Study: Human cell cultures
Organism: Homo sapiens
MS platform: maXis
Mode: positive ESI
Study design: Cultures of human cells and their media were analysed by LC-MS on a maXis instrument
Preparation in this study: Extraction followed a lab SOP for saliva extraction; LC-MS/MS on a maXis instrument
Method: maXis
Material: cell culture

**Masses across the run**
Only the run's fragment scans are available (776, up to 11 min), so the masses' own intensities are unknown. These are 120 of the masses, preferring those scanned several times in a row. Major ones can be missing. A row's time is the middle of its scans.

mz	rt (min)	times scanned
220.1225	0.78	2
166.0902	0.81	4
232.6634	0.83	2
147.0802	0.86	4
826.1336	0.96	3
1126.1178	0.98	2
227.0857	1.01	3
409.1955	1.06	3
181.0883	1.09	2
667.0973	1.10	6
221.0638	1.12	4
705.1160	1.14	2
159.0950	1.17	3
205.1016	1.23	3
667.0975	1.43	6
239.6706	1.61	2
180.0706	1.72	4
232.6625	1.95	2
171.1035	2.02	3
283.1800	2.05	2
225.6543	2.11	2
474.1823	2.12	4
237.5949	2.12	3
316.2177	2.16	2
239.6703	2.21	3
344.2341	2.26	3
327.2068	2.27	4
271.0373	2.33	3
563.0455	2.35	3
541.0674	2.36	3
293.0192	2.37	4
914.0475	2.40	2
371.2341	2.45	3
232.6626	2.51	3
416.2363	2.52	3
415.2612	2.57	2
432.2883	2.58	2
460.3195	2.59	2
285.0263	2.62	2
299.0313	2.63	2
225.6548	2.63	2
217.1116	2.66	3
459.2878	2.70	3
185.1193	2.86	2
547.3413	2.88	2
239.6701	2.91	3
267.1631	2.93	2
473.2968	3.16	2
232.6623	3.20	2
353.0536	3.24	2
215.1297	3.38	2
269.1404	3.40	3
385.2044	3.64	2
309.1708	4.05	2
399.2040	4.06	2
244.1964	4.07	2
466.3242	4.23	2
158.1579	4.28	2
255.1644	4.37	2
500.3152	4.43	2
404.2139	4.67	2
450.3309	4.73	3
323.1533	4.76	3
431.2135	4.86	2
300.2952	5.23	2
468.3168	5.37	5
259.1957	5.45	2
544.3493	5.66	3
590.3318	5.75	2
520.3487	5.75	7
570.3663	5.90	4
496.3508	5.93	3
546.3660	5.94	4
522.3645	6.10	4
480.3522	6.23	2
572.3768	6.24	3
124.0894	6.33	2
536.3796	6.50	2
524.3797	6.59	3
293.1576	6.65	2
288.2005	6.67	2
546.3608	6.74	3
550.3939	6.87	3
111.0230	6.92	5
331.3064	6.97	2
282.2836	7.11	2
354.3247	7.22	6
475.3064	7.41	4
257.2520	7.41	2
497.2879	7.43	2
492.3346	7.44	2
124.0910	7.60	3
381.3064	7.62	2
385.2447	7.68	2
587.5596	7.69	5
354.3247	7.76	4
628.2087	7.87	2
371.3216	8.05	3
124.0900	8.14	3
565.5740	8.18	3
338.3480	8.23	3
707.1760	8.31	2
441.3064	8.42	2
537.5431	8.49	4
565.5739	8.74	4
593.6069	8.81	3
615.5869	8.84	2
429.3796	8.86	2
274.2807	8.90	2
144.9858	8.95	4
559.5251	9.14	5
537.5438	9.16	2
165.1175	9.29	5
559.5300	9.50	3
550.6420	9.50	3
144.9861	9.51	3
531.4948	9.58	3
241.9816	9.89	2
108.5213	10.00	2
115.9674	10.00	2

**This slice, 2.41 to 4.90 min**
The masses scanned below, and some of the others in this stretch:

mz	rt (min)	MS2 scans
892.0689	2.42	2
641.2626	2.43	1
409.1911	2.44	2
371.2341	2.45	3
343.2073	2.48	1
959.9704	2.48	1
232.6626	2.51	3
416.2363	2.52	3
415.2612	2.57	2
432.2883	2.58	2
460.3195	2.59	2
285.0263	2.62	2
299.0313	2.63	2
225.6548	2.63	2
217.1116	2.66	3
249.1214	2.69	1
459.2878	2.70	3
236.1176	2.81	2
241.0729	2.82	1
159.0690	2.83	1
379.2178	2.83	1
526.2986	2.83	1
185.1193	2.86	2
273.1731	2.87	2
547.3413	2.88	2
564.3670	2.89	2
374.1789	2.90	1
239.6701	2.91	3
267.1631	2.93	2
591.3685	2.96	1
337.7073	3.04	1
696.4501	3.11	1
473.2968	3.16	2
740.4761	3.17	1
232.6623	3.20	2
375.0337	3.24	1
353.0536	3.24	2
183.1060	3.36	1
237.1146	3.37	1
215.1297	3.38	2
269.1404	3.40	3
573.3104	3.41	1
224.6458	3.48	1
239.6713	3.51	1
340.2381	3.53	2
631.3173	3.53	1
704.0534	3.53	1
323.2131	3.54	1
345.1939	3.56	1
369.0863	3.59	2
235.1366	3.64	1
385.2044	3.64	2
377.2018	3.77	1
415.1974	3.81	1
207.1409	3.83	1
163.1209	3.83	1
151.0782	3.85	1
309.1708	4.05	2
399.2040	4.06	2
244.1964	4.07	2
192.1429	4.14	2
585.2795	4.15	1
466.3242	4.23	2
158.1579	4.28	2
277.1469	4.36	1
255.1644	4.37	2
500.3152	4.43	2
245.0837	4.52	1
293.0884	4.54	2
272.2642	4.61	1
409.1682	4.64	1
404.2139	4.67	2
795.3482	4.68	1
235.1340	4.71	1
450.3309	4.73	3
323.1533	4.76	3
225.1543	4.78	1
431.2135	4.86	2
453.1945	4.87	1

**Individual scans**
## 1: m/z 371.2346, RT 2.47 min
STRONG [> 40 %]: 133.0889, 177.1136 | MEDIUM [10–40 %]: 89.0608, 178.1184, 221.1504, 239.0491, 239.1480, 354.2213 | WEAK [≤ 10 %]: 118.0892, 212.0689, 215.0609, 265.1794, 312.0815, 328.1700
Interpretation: The ion is C16H35O9+. This scan alone may not settle the call.

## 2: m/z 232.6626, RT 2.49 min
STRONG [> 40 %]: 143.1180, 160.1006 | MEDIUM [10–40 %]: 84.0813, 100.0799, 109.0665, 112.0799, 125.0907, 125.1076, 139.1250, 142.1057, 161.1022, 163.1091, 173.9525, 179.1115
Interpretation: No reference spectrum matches. No confident formula.

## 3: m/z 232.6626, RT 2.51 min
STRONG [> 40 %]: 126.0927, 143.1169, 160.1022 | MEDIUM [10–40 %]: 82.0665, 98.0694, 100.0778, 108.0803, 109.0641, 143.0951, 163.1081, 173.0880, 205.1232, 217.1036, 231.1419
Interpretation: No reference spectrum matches. No confident formula.

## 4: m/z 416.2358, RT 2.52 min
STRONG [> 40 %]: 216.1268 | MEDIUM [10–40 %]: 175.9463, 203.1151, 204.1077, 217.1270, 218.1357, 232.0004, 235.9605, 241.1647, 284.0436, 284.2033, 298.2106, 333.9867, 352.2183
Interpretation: Tentative composition C20H34NO8+. This scan alone may not settle the call.

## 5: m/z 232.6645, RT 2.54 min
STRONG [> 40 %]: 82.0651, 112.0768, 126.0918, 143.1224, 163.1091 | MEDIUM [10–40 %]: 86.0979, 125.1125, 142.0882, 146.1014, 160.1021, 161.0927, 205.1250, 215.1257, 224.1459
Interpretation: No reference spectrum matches. No confident formula.

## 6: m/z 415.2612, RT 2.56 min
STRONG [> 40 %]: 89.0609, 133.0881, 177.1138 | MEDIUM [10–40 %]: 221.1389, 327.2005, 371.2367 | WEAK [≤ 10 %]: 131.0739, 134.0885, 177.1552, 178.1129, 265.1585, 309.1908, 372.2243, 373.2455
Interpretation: Likely Nonaethylene glycol, OCCOCCOCCOCCOCCOCCOCCOCCOCCO (C18H38O10, [M+H]+). Likely class: Organooxygen compounds.
Annotated peaks:
- 327.2005: C14H31O8+
- 309.1908: C14H29O7+
- 221.1389: C10H21O5+
- 177.1138: C8H17O4+
- 133.0881: C6H13O3+
- 89.0609: C4H9O2+
Chance of each structure for C18H38O10 [M+H]+:
- Nonaethylene glycol, OCCOCCOCCOCCOCCOCCOCCOCCOCCO: 0.82
- something else: 0.18

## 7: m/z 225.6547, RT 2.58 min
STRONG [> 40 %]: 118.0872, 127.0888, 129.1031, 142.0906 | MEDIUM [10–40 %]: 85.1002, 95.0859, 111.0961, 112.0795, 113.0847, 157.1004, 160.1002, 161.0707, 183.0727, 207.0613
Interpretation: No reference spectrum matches. No confident formula.

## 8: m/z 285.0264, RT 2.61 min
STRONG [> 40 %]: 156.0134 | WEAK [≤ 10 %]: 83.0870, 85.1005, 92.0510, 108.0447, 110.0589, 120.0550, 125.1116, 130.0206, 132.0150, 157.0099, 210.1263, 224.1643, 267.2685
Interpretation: Likely Sulfachloropyridazine, Nc1ccc(S(=O)(=O)Nc2ccc(Cl)nn2)cc1 (C10H9ClN4O2S, [M+H]+). Likely class: Benzene and substituted derivatives.
Annotated peaks:
- 156.0134: C6H6NO2S+
- 108.0447: C6H6NO+
Chance of each structure for C10H9ClN4O2S [M+H]+:
- Sulfachloropyridazine, Nc1ccc(S(=O)(=O)Nc2ccc(Cl)nn2)cc1: 0.88
- Sulfaclozine, Nc1ccc(S(=O)(=O)Nc2cncc(Cl)n2)cc1: 0.04
- something else: 0.08

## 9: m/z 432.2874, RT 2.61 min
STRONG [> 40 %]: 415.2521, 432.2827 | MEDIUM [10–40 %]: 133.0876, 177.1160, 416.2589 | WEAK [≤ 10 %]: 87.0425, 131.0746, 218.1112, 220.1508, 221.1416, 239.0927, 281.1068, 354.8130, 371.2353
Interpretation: Comes out with scan 6, and the two masses fit one molecule, C18H38O10, as [M+H]+ there and [M+NH4]+ here. Likely Nonaethylene glycol, OCCOCCOCCOCCOCCOCCOCCOCCOCCO (C18H38O10, [M+NH4]+).
Annotated peaks:
- 432.2827: C18H42NO10+ (precursor)
- 415.2521: C18H39O10+
- 133.0876: C6H13O3+
Chance of each structure for C18H38O10 [M+NH4]+:
- Nonaethylene glycol, OCCOCCOCCOCCOCCOCCOCCOCCOCCO: 0.83
- something else: 0.17

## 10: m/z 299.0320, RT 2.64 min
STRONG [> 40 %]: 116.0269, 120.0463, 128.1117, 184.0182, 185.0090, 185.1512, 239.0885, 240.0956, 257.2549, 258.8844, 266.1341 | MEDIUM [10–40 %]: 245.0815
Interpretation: Tentative composition C10H11N4O3S2+. This scan alone may not settle the call.

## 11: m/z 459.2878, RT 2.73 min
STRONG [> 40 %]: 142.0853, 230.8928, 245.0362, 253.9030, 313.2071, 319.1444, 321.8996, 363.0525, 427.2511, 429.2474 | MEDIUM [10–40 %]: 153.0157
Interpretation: The ion is C20H43O11+. This scan alone may not settle the call.

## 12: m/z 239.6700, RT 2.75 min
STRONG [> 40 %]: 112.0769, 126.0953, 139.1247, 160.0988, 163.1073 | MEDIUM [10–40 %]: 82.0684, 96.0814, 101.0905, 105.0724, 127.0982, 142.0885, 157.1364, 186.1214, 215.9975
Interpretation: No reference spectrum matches. No confident formula.

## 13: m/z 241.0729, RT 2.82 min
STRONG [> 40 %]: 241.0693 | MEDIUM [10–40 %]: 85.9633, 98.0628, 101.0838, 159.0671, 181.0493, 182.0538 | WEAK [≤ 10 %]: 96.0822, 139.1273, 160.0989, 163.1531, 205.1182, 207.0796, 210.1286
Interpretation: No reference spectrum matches. No confident formula. Losses from the precursor: C2H4O2 to 181.0493. Low-mass fragments fit 96.0822 C6H10N+.

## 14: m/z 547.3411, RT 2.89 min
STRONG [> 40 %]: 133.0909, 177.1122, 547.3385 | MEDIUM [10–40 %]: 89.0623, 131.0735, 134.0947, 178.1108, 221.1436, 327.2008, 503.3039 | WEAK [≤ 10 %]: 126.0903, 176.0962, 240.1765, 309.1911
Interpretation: Tentative composition C24H51O13+. This ion alone may not settle the call.

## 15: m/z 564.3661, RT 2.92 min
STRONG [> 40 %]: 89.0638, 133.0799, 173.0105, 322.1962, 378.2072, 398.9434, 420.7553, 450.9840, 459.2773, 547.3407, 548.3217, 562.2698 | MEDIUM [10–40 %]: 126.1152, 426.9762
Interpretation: The ion is C24H54NO13+. This scan alone may not settle the call. Some main peaks are unassigned, so the spectrum may be mixed.

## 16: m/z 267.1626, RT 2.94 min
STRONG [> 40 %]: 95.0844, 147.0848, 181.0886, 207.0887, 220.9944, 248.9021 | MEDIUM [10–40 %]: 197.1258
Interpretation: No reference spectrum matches. Ranked ion formulas (unconfirmed): C12H27O4S+, score 0.14.

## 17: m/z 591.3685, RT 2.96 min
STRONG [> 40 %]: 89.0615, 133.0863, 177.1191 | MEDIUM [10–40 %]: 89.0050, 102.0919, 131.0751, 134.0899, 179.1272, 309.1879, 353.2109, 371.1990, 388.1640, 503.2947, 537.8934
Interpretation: Likely HO-PEG13-OH, OCCOCCOCCOCCOCCOCCOCCOCCOCCOCCOCCOCCOCCO (C26H54O14, [M+H]+).

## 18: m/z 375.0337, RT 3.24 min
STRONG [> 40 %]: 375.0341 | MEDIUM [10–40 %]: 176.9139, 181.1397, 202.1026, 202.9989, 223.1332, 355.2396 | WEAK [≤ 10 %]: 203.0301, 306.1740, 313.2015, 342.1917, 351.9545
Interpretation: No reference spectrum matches. Ranked ion formulas (unconfirmed): C15H19Cl2FKO3+, score 0.94. Top candidate: [M+K]+ of C15H19Cl2FO3. If C15H19Cl2FKO3+: fragment formulas: 223.1332 C13H19O3+, 181.1397 C12H18F+, 176.9139 C3ClFKO3+.

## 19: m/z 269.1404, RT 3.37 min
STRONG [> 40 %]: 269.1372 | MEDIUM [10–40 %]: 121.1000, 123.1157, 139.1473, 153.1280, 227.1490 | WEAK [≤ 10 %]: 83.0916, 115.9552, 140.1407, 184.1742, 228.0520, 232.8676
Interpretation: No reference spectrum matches. Ranked ion formulas (unconfirmed): C14H21O5+, score 0.35. Low-mass fragments fit 139.1473 C10H19+.

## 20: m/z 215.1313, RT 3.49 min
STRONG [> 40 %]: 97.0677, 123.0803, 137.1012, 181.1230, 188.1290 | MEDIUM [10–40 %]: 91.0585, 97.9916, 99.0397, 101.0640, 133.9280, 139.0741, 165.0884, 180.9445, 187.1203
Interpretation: Tentative composition C11H19O4+. This spectrum alone may not be enough to confirm it. Some main peaks are unassigned, so the spectrum may be mixed.

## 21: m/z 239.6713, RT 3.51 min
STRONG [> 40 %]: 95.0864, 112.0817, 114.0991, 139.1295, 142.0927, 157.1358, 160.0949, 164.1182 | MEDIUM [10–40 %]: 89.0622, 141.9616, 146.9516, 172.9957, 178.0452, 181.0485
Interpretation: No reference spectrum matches. No confident formula.

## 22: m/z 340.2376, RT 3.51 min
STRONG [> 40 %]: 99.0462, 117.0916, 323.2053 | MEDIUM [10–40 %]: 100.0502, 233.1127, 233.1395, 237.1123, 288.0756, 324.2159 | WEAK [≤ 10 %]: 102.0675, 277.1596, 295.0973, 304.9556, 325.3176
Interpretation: Likely formula C15H30O7 ([M+NH4]+, ion C15H34NO7+). Likely class: Carboxylic acids and derivatives.
Annotated peaks:
- 323.2053: C15H31O7+
- 117.0916: C6H13O2+
- 99.0462: C5H7O2+
Chance of each structure for C15H30O7 [M+NH4]+:
- CCOCCOCCOCCC(=O)OCCOCCOCC (in silico): 0.20
- something else: 0.80

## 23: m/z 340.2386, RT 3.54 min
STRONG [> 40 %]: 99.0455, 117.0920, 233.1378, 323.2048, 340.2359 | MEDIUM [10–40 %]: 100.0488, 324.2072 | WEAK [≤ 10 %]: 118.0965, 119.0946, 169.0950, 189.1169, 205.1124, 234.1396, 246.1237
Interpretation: Likely formula C15H30O7 ([M+NH4]+, ion C15H34NO7+). Likely class: Carboxylic acids and derivatives. This scan alone may not settle the call.
Annotated peaks:
- 340.2359: C15H34NO7+ (precursor)
- 323.2048: C15H31O7+
- 117.0920: C6H13O2+
- 99.0455: C5H7O2+
Chance of each structure for C15H30O7 [M+NH4]+:
- CCOCCOCCOCCC(=O)OCCOCCOCC (in silico): 0.16
- something else: 0.84

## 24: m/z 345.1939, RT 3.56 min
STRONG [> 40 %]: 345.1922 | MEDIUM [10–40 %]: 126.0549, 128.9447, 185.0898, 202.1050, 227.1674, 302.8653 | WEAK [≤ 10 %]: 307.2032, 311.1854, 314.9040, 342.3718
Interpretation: Appears at about the same time as scan 22, and the two masses fit one molecule, C15H30O7, as [M+NH4]+ there and [M+Na]+ here. That would make the ion C15H30NaO7+.

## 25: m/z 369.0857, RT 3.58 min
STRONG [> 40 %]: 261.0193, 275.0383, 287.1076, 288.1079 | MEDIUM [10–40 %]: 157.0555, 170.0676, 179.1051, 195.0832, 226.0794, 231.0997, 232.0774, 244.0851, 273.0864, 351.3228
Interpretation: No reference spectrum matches. No confident formula.

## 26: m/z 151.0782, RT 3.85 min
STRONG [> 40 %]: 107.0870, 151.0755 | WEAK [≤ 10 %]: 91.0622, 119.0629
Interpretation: Likely formula C9H10O2 ([M+H]+, ion C9H11O2+). This scan alone may not settle the call.
Annotated peaks:
- 151.0755: C9H11O2+ (precursor)
- 107.0870: C8H11+
Chance of each structure for C9H10O2 [M+H]+:
- Hydrocinnamic acid, O=C(O)CCc1ccccc1: 0.21
- 3,5-dimethylbenzoic acid, Cc1cc(C)cc(C(=O)O)c1: 0.06
- 2,4-dimethylbenzoic acid, Cc1ccc(C(=O)O)c(C)c1: 0.03
- something else: 0.70

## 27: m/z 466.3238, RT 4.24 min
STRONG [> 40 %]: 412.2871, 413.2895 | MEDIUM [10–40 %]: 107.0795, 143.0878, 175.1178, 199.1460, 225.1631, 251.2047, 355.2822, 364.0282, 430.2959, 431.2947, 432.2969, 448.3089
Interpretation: [M+H]+ of C26H43NO6; a weak lead is glycocholic acid, CC(CCC(=O)NCC(=O)O)C1CCC2C3C(O)CC4CC(O)CCC4(C)C3CC(O)C12C or something close to it.

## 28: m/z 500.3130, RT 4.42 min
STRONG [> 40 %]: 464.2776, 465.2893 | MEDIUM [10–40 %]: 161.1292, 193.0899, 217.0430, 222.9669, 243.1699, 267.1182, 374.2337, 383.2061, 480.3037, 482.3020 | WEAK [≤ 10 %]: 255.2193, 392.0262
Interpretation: The ion is C26H46NO6S+. This scan alone may not settle the call. Some main peaks are unassigned, so the spectrum may be mixed.

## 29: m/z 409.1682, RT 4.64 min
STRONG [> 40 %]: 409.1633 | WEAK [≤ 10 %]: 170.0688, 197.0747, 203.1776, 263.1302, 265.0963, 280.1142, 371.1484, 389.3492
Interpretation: The ion is C22H26NaO6+. This ion alone may not settle the call.

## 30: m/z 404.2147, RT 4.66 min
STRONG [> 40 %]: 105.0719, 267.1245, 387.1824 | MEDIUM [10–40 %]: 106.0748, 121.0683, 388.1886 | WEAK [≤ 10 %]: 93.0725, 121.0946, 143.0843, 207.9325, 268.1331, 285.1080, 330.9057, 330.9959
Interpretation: Likely formula C22H26O6 ([M+NH4]+, ion C22H30NO6+).
Annotated peaks:
- 387.1824: C22H27O6+
- 268.1331: C17H18NO2+
- 267.1245: C14H19O5+
- 105.0719: C8H9+
Chance of each structure for C22H26O6 [M+NH4]+:
- Cc1ccc(C2OC3COC(c4ccc(C)cc4)OC3C(C(O)CO)O2)cc1: 0.35
- Cc1ccc(C2OCC(C3OC(c4ccc(C)cc4)OC3C(O)CO)O2)cc1: 0.05
- Cc1ccc(C2OCC(C(O)C(O)C3COC(c4ccc(C)cc4)O3)O2)cc1: 0.04
- CC1(c2ccccc2)OC2COC(C)(c3ccccc3)OC2C(C(O)CO)O1: 0.04
- something else: 0.52

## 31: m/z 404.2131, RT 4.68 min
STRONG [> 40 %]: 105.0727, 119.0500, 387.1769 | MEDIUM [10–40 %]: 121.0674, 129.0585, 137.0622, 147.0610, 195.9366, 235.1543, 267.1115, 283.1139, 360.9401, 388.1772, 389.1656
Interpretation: The ion is C22H30NO6+. This scan alone may not settle the call. Some main peaks are unassigned, so the spectrum may be mixed.

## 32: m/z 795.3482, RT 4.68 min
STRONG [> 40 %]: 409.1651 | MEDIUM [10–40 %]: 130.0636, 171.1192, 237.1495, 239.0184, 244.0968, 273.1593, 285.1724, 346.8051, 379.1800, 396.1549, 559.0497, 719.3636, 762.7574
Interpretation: Appears at about the same time as scan 30, and together they fit one molecule, C22H26O6, as [M+NH4]+ there and [2M+Na]+ here. That would make the ion C44H52NaO12+.
Annotated peaks:
- 379.1800: C20H27O7+
- 285.1724: C15H25O5+
- 171.1192: C13H15+

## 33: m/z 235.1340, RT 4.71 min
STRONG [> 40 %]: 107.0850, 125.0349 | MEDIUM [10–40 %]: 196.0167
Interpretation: Tentative composition C12H20NaO3+. This ion alone may not settle the call.

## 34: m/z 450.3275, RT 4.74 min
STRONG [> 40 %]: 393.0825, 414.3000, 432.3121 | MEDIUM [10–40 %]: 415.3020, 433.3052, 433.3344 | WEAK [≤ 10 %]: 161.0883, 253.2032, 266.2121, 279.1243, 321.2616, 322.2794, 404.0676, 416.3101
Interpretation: Likely formula C26H43NO5 ([M+H]+, ion C26H44NO5+). Likely class: Steroids and steroid derivatives.
Annotated peaks:
- 432.3121: C26H42NO4+
- 414.3000: C26H40NO3+
- 279.1243: C15H19O5+
- 266.2121: C16H28NO2+

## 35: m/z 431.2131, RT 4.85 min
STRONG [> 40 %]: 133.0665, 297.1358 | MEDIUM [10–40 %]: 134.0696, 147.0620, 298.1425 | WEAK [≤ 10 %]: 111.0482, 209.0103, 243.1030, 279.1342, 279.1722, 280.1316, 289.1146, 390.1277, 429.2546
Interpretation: Tentative composition C24H31O7+.
Annotated peaks:
- 297.1358: C15H21O6+
- 243.1030: C15H15O3+
- 209.0103: C9H5O6+
- 133.0665: C9H9O+

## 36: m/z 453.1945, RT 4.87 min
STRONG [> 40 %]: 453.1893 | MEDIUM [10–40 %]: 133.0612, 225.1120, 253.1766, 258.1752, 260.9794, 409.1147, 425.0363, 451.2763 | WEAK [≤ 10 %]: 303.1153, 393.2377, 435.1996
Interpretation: Tentative composition C24H30NaO7+. This ion alone may not settle the call.

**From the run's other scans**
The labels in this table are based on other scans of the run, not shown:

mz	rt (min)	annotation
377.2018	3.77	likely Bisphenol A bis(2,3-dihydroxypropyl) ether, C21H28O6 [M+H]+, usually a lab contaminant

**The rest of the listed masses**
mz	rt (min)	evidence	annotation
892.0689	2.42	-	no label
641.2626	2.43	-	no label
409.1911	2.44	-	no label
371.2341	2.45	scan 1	probably C16H35O9+, in a PEG-type series, so probably a contaminant
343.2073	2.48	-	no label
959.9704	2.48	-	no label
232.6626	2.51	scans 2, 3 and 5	no label
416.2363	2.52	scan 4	tentatively C20H34NO8+
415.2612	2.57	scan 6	likely Nonaethylene glycol, C18H38O10 [M+H]+, usually a lab contaminant
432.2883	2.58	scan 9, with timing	probably [M+NH4]+ of the molecule that gives 415.2612 (likely Nonaethylene glycol), usually a lab contaminant
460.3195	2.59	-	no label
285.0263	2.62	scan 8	likely Sulfachloropyridazine, C10H9ClN4O2S [M+H]+, often an added standard
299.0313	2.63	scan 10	tentatively C10H11N4O3S2+
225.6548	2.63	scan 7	no label
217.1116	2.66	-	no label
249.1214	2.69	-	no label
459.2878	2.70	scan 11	probably C20H43O11+, in a PEG-type series, so probably a contaminant
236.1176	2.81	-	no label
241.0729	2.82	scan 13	no label
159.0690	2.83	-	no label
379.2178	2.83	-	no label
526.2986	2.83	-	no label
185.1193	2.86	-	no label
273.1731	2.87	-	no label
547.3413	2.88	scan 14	tentatively C24H51O13+, in a PEG-type series, so probably a contaminant
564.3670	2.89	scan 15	probably C24H54NO13+ (the spectrum may be mixed), in a PEG-type series, so probably a contaminant
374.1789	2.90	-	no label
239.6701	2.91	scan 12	no label
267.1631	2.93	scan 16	no label
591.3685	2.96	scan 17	likely HO-PEG13-OH, C26H54O14 [M+H]+, usually a lab contaminant
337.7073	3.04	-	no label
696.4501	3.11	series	likely a PEG-type polymer or detergent, in a series 44.026 Da apart in neutral mass
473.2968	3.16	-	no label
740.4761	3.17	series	likely a PEG-type polymer or detergent, in a series 44.026 Da apart in neutral mass
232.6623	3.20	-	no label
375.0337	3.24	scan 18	no label
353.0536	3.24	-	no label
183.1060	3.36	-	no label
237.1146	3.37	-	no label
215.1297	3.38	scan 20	tentatively C11H19O4+ (the spectrum may be mixed)
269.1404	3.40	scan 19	no label
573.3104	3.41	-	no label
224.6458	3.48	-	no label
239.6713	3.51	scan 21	no label
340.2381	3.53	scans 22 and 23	probably C15H30O7 [M+NH4]+
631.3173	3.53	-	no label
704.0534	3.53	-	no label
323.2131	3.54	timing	probably [M+H]+ of the molecule that gives 340.2381 (C15H30O7)
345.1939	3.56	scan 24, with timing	probably [M+Na]+ of the molecule that gives 340.2381 (C15H30O7)
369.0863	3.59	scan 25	no label
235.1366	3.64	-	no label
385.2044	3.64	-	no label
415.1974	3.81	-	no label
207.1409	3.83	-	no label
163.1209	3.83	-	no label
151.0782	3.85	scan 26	probably C9H10O2 [M+H]+
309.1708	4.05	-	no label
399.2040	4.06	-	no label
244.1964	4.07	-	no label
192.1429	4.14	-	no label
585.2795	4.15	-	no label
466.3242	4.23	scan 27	tentatively glycocholic acid or an isomer, C26H43NO6 [M+H]+
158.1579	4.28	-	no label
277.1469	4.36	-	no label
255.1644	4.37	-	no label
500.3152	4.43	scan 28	probably C26H46NO6S+ (the spectrum may be mixed)
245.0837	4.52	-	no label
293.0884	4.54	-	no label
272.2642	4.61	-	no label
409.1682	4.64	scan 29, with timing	probably [M+Na]+ of the molecule that gives 404.2139 (C22H26O6)
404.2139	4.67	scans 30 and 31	probably C22H26O6 [M+NH4]+
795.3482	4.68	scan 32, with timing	probably [2M+Na]+ of the molecule that gives 404.2139 (C22H26O6)
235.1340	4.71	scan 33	tentatively C12H20NaO3+
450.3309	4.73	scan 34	probably C26H43NO5 [M+H]+
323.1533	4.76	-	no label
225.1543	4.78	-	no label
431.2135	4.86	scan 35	tentatively C24H31O7+
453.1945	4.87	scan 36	tentatively C24H30NaO7+

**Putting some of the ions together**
- At 2.57 min, 2 masses probably come from one molecule, likely Nonaethylene glycol (C18H38O10), usually a lab contaminant: 415.2612 [M+H]+ and 432.2883 [M+NH4]+.
- At 3.53 min, 3 masses probably come from one molecule, C15H30O7: 340.2381 [M+NH4]+, 323.2131 [M+H]+ and 345.1939 [M+Na]+.
- At 4.67 min, 3 masses probably come from one molecule, C22H26O6: 404.2139 [M+NH4]+, 409.1682 [M+Na]+ and 795.3482 [2M+Na]+.